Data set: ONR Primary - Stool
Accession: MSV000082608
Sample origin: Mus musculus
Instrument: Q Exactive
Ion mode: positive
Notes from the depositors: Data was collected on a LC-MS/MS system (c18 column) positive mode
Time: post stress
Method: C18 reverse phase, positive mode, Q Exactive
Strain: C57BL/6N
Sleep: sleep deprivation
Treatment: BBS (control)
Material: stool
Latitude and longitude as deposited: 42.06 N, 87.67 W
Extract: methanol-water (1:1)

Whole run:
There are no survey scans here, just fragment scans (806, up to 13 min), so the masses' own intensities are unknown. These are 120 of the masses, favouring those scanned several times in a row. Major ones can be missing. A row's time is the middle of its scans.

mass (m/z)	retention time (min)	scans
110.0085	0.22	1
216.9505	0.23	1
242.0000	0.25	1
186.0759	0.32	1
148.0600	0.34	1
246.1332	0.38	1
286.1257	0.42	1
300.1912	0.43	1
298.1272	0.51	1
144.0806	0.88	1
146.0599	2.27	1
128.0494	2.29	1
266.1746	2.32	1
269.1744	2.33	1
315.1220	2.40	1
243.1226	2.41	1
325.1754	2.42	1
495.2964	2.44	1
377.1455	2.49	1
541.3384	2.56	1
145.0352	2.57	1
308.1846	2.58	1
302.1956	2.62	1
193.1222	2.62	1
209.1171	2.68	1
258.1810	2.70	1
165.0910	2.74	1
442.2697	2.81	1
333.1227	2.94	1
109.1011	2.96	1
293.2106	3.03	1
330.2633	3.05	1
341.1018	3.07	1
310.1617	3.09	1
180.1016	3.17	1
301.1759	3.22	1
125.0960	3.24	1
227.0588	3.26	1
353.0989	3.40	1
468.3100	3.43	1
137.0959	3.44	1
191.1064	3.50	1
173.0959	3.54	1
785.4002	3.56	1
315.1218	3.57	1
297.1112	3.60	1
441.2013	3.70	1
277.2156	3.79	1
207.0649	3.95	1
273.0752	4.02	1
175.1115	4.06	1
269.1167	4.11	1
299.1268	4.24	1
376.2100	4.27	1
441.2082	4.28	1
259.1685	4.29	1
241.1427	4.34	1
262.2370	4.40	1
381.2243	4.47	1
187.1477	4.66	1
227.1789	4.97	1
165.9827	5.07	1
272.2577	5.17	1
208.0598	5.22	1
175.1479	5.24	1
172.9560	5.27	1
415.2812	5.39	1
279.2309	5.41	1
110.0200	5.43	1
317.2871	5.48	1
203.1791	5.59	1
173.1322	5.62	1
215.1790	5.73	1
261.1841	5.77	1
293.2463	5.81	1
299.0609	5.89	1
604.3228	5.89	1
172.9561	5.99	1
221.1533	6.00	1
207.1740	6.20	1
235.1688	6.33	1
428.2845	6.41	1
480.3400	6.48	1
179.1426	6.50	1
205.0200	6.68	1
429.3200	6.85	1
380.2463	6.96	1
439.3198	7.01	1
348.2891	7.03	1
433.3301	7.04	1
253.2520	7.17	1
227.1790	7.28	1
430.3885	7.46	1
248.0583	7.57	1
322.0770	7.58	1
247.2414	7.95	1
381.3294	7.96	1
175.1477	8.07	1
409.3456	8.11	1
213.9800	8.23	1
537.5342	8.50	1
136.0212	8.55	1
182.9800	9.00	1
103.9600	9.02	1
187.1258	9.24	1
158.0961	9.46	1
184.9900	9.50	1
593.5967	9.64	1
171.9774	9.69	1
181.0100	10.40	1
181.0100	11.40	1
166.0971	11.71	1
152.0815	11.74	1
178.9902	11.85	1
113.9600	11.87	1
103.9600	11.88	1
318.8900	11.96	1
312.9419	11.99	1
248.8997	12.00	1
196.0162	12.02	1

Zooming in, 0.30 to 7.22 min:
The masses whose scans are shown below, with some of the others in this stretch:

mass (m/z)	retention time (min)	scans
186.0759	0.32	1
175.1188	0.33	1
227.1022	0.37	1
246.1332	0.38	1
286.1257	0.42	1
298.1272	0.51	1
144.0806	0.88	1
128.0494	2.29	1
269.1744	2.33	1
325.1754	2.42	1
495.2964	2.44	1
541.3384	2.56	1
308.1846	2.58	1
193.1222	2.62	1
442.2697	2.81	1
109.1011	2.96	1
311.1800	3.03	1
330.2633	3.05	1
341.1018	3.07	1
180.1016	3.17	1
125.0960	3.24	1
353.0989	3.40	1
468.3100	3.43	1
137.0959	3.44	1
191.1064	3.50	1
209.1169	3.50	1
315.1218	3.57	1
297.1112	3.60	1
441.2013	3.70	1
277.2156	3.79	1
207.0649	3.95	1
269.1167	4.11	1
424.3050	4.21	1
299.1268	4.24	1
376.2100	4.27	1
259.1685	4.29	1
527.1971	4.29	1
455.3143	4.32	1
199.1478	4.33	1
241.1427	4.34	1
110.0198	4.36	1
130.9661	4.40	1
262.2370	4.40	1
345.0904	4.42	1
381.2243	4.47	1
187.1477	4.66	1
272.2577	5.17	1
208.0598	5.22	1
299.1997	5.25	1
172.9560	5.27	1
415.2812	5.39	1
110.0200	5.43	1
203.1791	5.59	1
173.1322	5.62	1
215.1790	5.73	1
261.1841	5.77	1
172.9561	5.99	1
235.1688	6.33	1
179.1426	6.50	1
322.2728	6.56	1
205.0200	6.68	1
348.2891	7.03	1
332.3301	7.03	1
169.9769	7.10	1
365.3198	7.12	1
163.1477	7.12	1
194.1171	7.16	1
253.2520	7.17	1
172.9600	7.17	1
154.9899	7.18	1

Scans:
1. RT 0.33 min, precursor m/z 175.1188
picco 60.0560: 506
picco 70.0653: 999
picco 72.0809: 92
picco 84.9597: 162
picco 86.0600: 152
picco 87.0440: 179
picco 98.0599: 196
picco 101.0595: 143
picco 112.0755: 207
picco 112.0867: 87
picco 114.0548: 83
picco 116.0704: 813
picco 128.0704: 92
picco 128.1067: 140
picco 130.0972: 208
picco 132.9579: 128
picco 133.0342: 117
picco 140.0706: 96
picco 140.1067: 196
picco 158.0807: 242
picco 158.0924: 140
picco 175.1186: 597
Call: The ion is C6H15N4O2+. Estimated probability 1.00. Class: Carboxylic acids and derivatives.
Peaks: 175.1186 = precursor; 158.0924 = C6H12N3O2+ (loss of NH3); 130.0972 = C5H12N3O+ (loss of CH3NO); 116.0704 = C5H10NO2+ (loss of CH5N3); 114.0548 = C5H8NO2+ (loss of CH7N3); 112.0867 = C5H10N3+ (loss of CH5NO2); 98.0599 = C5H8NO+ (loss of CH7N3O); 87.0440 = C4H7O2+ (loss of C2H8N4); 86.0600 = C4H8NO+ (loss of C2H7N3O); 72.0809 = C4H10N+ (loss of C2H5N3O2); 70.0653 = C4H8N+ (loss of C2H7N3O2)

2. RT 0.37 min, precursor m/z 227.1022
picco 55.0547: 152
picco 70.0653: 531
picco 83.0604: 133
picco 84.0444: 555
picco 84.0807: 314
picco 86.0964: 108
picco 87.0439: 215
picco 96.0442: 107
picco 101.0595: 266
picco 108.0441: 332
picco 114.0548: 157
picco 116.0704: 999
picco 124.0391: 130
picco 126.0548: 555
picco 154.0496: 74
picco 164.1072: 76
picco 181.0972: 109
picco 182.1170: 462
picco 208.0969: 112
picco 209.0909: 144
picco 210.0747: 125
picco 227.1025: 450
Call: Ion C10H15N2O4+, likely [M+H]+ of C10H14N2O4; structure open. Estimated probability 0.81. Class: Carboxylic acids and derivatives.
Peaks: 227.1025 = precursor; 210.0747 = C10H12NO4+ (loss of NH3); 209.0909 = C10H13N2O3+ (loss of H2O); 181.0972 = C9H13N2O2+ (loss of CH2O2); 154.0496 = C7H8NO3+ (loss of C3H7NO); 126.0548 = C6H8NO2+ (loss of C4H7NO2); 124.0391 = C6H6NO2+ (loss of C4H9NO2); 116.0704 = C5H10NO2+ (loss of C5H5NO2); 114.0548 = C5H8NO2+ (loss of C5H7NO2); 108.0441 = C6H6NO+ (loss of C4H9NO3); 101.0595 = C5H9O2+ (loss of C5H6N2O2); 96.0442 = C5H6NO+ (loss of C5H9NO3); 87.0439 = C4H7O2+ (loss of C6H8N2O2); 86.0964 = C5H12N+ (loss of C5H3NO4); 84.0807 = C5H10N+ (loss of C5H5NO4); 84.0444 = C4H6NO+ (loss of C6H9NO3); 83.0604 = C4H7N2+ (loss of C6H8O4); 70.0653 = C4H8N+ (loss of C6H7NO4); 55.0547 = C4H7+ (loss of C6H8N2O4)

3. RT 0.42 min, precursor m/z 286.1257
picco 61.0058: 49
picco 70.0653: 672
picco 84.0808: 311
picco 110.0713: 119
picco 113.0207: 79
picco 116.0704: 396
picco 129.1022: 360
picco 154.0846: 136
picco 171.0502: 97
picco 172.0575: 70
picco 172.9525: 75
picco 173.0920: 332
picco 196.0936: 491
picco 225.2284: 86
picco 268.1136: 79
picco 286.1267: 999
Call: The ion is C11H21NNaO6+. Another ion of the same compound would help confirm this. Estimated probability 0.95.
Peaks: 286.1267 = precursor; 196.0936 = C8H15NNaO3+ (loss of C3H6O3); 172.0575 = C5H11NNaO4+ (loss of C6H10O2); 116.0704 = C5H10NO2+ (loss of C6H11NaO4); 113.0207 = C3H6NaO3+ (loss of C8H15NO3); 84.0808 = C5H10N+; 70.0653 = C4H8N+

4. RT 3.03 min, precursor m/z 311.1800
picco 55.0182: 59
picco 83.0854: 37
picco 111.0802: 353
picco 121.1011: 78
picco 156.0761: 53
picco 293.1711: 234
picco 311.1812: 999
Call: Formula only (level 4): C12H26N2O7, [M+H]+.
Peaks: 311.1812 = precursor; 293.1711 = C12H25N2O6+ (loss of H2O); 121.1011 = C9H13+; 111.0802 = C7H11O+; 83.0854 = C6H11+; 55.0182 = C3H3O+

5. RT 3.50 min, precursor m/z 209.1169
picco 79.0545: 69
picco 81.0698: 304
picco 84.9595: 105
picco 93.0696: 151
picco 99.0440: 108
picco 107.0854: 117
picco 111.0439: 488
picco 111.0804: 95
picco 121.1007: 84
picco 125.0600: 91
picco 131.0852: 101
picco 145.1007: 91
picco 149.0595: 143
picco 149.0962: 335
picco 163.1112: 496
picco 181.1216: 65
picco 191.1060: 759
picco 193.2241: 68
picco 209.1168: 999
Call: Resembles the [M+H]+ spectrum of Terrein (CC=CC1=CC(=O)C(O)C1O, m/z 155.0703); the precursor differs by +C4H6. Ion C12H17O3+, neutral C12H16O3. The scaffold is a hypothesis.
Peaks: 209.1168 = precursor; 191.1060 = C12H15O2+ (loss of H2O); 181.1216 = C11H17O2+ (loss of CO); 163.1112 = C11H15O+ (loss of CH2O2); 149.0962 = C10H13O+ (loss of C2H4O2); 145.1007 = C11H13+ (loss of CH2O2 + H2O); 111.0439 = C6H7O2+ (loss of C6H10O); 93.0696 = C7H9+ (loss of C5H8O3); 81.0698 = C6H9+ (loss of C6H8O3); 79.0545 = C6H7+ (loss of C6H10O3)

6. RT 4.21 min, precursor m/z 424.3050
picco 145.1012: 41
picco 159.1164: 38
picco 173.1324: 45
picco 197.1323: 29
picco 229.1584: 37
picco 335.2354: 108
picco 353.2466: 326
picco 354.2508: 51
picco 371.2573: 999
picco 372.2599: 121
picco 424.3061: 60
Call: The ion is C24H42NO5+. Estimated probability 1.00. Class: Steroids and steroid derivatives.
Peaks: 424.3061 = precursor; 371.2573 = C24H35O3+ (loss of 2 H2O + NH3); 353.2466 = C24H33O2+; 335.2354 = C24H31O+; 173.1324 = C13H17+; 145.1012 = C11H13+

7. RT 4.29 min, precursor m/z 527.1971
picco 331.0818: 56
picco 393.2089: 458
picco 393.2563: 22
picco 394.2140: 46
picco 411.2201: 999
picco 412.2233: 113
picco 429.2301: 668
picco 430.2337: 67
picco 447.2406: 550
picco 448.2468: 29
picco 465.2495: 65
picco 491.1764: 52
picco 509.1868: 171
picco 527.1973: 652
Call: Losses from the precursor: H2O to 509.1868, SO3 to 447.2406. Tentative formulas, best first: C23H35N4O6S2+ 0.11. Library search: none.

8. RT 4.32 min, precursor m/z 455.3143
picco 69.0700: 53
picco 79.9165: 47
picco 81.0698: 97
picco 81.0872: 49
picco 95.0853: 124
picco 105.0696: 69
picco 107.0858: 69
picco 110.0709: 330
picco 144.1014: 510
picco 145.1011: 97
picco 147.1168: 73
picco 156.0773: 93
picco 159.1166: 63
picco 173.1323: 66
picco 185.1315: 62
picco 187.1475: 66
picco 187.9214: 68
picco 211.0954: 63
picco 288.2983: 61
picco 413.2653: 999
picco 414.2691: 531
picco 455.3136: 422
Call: The ion is C29H43O4+. A better scan would help confirm this.

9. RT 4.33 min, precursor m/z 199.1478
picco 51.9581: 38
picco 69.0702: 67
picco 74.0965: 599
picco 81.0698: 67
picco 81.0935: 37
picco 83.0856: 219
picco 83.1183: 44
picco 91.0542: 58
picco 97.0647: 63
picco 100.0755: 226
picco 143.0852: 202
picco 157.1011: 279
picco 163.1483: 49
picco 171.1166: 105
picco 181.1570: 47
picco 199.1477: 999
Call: Ion formula probably C15H19+. Estimated probability 0.64.
Peaks: 199.1477 = precursor; 171.1166 = C13H15+ (loss of C2H4); 157.1011 = C12H13+ (loss of C3H6); 143.0852 = C11H11+ (loss of C4H8); 91.0542 = C7H7+ (loss of C8H12); 83.0856 = C6H11+ (loss of C9H8); 81.0698 = C6H9+ (loss of C9H10); 69.0702 = C5H9+ (loss of C10H10)

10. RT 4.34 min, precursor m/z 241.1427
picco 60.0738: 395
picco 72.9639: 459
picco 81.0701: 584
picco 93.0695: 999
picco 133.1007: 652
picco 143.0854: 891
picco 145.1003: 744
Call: Ion formula probably C13H21O4+. Estimated probability 0.78.
Chance of each structure for C13H20O4 [M+H]+: CC12CCC(O)C(CCC(=O)O)C1CCC2=O, p=0.22; C=CC1OC1(C)C1C(OC)C(O)CCC12CO2, p=0.06; C=C1C(OCOC)CC2=CC(O)C(O)CC12C, p=0.05; something else, p=0.67
Peaks: 145.1003 = C11H13+; 143.0854 = C11H11+; 133.1007 = C10H13+ (loss of C3H8O4); 93.0695 = C7H9+ (loss of C6H12O4); 81.0701 = C6H9+ (loss of C7H12O4)

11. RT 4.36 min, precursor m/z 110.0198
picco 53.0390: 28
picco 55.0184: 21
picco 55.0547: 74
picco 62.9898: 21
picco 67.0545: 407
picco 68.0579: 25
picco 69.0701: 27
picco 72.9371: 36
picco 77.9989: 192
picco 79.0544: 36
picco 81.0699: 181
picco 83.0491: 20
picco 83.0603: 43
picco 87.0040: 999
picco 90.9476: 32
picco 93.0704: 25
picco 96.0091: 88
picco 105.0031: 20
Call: Formula: undetermined. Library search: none.

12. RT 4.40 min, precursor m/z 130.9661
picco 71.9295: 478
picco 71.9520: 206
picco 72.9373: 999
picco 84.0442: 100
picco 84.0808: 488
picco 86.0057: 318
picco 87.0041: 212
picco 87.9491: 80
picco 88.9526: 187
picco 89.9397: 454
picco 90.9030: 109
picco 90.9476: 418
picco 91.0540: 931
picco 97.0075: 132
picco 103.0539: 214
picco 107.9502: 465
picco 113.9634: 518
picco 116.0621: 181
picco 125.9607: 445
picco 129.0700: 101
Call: Likely inorganic or metal-containing ion. Estimated probability 0.80.

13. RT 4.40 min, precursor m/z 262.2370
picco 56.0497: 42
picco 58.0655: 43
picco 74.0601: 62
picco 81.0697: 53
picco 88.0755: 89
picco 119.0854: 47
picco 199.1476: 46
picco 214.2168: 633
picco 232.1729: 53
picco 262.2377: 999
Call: Tentatively N,N-bis(2-hydroxyethyl)decan-1-amine oxide, CCCCCCCCCC[N+]([O-])(CCO)CCO or a related isomer (C14H31NO3, [M+H]+). Estimated probability 0.61.
Peaks: 262.2377 = precursor; 214.2168 = C13H28NO+ (loss of CH4O2); 119.0854 = C9H11+; 88.0755 = C4H10NO+ (loss of C10H22O2); 81.0697 = C6H9+; 74.0601 = C3H8NO+ (loss of C11H24O2); 58.0655 = C3H8N+; 56.0497 = C3H6N+

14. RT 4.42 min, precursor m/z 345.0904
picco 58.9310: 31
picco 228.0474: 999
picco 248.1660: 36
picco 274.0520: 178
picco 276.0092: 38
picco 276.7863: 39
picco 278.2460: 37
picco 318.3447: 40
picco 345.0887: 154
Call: Ion C17H17N2O4S+, likely [M+H]+ of C17H16N2O4S; structure open. A better scan would help confirm this. Estimated probability 0.74.
Peaks: 345.0887 = precursor; 274.0520 = C14H12NO3S+ (loss of C3H5NO); 228.0474 = C13H10NOS+ (loss of C4H7NO3)

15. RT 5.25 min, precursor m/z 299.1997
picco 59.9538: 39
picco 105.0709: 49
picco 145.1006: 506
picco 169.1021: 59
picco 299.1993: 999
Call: The ion is C20H27O2+. Estimated probability 0.94.
Chance of each structure for C20H26O2 [M+H]+: 2-[4-[1-[4-(3-hydroxypropyl)phenyl]ethyl]phenyl]propan-2-ol, CC(c1ccc(CCCO)cc1)c1ccc(C(C)(C)O)cc1, p=0.11; something else, p=0.89
Peaks: 299.1993 = precursor; 145.1006 = C11H13+ (loss of C9H14O2)

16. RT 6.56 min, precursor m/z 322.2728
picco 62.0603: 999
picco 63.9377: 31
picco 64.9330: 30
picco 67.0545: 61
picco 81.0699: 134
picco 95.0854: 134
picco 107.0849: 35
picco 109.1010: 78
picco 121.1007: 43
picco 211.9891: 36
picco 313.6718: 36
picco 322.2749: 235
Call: Ion C20H36NO2+, likely [M+H]+ of C20H35NO2; structure open. Estimated probability 0.97. Class: Organonitrogen compounds.
Peaks: 322.2749 = precursor; 121.1007 = C9H13+; 109.1010 = C8H13+; 95.0854 = C7H11+; 81.0699 = C6H9+; 67.0545 = C5H7+; 62.0603 = C2H8NO+

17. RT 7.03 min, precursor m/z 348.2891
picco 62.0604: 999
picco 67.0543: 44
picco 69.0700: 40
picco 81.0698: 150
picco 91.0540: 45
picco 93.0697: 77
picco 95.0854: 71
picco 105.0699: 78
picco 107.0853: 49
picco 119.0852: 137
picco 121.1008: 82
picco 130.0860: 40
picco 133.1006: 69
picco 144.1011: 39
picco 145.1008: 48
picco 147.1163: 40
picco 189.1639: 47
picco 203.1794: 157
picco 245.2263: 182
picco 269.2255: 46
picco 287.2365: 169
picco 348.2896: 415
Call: Fragments are those of a N-acylethanolamine. Mass fits NAE 20:4, C22H37NO2, as [M+H]+. Double-bond position and branching are not determined.
Peaks: 348.2896 = precursor; 287.2365 = C20H31O+ (loss of C2H7NO); 269.2255 = C20H29+; 245.2263 = C18H29+ (loss of C4H9NO2); 203.1794 = C15H23+ (loss of C7H15NO2); 189.1639 = C14H21+ (loss of C8H17NO2); 147.1163 = C11H15+; 145.1008 = C11H13+; 133.1006 = C10H13+; 121.1008 = C9H13+; 119.0852 = C9H11+; 107.0853 = C8H11+; 105.0699 = C8H9+; 95.0854 = C7H11+; 93.0697 = C7H9+; 91.0540 = C7H7+; 81.0698 = C6H9+; 67.0543 = C5H7+; 62.0604 = C2H8NO+

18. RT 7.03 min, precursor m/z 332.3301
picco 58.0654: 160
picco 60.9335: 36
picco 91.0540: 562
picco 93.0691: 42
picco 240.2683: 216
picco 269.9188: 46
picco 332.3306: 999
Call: The ion is C23H42N+. Estimated probability 1.00. Class: Benzene and substituted derivatives.
Peaks: 332.3306 = precursor; 240.2683 = C16H34N+ (loss of C7H8); 93.0691 = C7H9+; 91.0540 = C7H7+; 58.0654 = C3H8N+

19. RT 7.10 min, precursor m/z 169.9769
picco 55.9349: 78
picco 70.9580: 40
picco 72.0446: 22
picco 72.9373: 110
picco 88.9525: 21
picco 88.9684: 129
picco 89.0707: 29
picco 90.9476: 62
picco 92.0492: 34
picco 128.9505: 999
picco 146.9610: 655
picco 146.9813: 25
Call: Likely inorganic or metal-containing ion. Estimated probability 0.80.

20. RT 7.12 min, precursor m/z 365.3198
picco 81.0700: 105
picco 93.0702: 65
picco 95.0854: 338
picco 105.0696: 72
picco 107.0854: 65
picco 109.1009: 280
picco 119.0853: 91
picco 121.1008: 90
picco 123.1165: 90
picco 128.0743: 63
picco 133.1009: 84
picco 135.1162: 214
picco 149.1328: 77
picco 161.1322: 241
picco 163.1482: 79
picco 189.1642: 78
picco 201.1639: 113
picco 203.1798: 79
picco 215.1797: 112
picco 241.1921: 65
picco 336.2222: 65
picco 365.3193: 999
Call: Ion formula probably C27H41+. Estimated probability 0.54.
Peaks: 365.3193 = precursor; 215.1797 = C16H23+ (loss of C11H18); 203.1798 = C15H23+ (loss of C12H18); 201.1639 = C15H21+ (loss of C12H20); 189.1642 = C14H21+ (loss of C13H20); 163.1482 = C12H19+; 161.1322 = C12H17+; 149.1328 = C11H17+; 135.1162 = C10H15+; 133.1009 = C10H13+; 123.1165 = C9H15+; 121.1008 = C9H13+; 119.0853 = C9H11+; 109.1009 = C8H13+; 107.0854 = C8H11+; 105.0696 = C8H9+; 95.0854 = C7H11+; 93.0702 = C7H9+; 81.0700 = C6H9+

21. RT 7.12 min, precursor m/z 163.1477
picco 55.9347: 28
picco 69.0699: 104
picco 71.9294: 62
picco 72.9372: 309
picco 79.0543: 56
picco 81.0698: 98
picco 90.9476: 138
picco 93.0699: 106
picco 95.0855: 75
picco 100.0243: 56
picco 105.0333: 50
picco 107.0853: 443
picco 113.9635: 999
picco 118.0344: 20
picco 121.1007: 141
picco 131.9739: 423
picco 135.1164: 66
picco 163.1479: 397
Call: The ion is C12H19+. A better scan would help confirm this. Some main peaks are unassigned, so the spectrum may be mixed.

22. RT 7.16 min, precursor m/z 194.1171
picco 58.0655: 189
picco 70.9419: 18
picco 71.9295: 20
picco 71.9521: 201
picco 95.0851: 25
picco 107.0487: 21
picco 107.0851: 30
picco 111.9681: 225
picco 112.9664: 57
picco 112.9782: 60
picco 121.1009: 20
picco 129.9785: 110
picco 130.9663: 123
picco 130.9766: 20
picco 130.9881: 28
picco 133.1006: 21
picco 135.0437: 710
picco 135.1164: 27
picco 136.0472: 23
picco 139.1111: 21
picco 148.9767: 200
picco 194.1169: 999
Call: [M]+ of C11H16NO2; best candidate, uncertain: (4-carboxyphenyl)methyl-trimethylazanium, C[N+](C)(C)Cc1ccc(C(=O)O)cc1. Estimated probability 0.52.
Chance of each structure for C11H16NO2 [M]+: (4-carboxyphenyl)methyl-trimethylazanium, C[N+](C)(C)Cc1ccc(C(=O)O)cc1, p=0.52; something else, p=0.48
Peaks: 194.1169 = precursor; 135.0437 = C8H7O2+ (loss of C3H9N); 107.0851 = C8H11+ (loss of C3H5NO2); 58.0655 = C3H8N+ (loss of C8H8O2)

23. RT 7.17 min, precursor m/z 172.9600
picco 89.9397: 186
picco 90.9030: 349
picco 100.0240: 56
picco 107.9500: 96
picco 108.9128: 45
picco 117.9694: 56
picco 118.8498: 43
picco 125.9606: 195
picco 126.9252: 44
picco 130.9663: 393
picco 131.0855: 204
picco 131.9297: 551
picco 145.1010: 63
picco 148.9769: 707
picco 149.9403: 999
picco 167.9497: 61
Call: Likely inorganic or metal-containing ion. Estimated probability 0.80.

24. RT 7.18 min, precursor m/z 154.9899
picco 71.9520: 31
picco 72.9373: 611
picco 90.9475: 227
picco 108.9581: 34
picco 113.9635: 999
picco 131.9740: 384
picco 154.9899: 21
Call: Likely inorganic or metal-containing ion. Estimated probability 0.80.

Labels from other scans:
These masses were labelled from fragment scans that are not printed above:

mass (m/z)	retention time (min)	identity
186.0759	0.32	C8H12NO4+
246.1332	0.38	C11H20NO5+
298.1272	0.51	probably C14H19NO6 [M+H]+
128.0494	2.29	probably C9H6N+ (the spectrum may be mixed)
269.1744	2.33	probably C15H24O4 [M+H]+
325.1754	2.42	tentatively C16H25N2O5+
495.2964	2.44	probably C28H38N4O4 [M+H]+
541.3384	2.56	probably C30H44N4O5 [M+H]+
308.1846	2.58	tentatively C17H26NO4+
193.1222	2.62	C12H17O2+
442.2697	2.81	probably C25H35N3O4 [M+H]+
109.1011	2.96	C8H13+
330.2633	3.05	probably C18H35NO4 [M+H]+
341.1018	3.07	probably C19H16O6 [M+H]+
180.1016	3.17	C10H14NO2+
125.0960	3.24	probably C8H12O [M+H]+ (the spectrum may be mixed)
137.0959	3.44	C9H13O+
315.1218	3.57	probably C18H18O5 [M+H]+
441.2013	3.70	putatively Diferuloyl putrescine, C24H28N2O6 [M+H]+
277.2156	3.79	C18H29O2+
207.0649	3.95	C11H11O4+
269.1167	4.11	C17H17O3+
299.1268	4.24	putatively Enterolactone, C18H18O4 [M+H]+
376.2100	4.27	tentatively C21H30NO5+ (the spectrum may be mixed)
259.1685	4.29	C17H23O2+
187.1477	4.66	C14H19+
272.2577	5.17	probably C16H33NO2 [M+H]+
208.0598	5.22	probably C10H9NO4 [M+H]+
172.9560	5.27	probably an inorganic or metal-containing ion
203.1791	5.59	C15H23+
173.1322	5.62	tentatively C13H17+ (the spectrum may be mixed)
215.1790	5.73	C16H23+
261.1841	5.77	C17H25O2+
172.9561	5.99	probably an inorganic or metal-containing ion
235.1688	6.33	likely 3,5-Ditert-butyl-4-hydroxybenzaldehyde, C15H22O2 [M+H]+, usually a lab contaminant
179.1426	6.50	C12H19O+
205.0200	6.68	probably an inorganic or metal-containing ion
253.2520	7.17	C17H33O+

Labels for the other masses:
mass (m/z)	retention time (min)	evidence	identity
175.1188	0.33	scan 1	C6H15N4O2+
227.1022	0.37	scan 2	probably C10H14N2O4 [M+H]+
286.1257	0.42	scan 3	probably C11H21NNaO6+
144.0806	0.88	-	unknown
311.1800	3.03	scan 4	probably C12H26N2O7 [M+H]+
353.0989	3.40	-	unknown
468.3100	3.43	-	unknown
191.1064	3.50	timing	probably [M+H-H2O]+ of the molecule that gives 209.1169 (C12H16O3)
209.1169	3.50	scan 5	probably C12H16O3 [M+H]+
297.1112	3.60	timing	probably [M+H-H2O]+ of the molecule that gives 315.1218 (C18H18O5)
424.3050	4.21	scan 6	C24H42NO5+
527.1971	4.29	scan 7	unknown
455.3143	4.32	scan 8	probably C29H43O4+
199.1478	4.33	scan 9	tentatively C15H19+
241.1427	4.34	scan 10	tentatively C13H21O4+
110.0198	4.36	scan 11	unknown
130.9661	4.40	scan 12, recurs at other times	probably an inorganic or metal-containing ion (perhaps background, or a peak's tail)
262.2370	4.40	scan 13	tentatively N,N-bis(2-hydroxyethyl)decan-1-amine oxide or an isomer, C14H31NO3 [M+H]+, usually a lab contaminant
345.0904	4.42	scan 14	probably C17H16N2O4S [M+H]+
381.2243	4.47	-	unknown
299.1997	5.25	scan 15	C20H27O2+
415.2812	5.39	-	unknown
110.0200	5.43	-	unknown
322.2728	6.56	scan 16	probably C20H35NO2 [M+H]+
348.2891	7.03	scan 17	NAE 20:4, C22H37NO2 [M+H]+
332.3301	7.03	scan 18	C23H42N+
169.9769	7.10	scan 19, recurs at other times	probably an inorganic or metal-containing ion (perhaps background, or a peak's tail)
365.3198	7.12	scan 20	tentatively C27H41+
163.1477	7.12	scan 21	probably C12H19+ (the spectrum may be mixed)
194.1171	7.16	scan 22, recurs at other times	tentatively (4-carboxyphenyl)methyl-trimethylazanium, C11H16NO2 [M]+, usually a lab contaminant (perhaps background, or a peak's tail)
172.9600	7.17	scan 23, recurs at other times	probably an inorganic or metal-containing ion (perhaps background, or a peak's tail)
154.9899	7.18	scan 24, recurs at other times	probably an inorganic or metal-containing ion (perhaps background, or a peak's tail)

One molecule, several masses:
- At 3.50 min, 2 masses probably come from one molecule, C12H16O3: 209.1169 [M+H]+ and 191.1064 [M+H-H2O]+.
- At 3.57 min, 2 masses probably come from one molecule, C18H18O5: 315.1218 [M+H]+ and 297.1112 [M+H-H2O]+.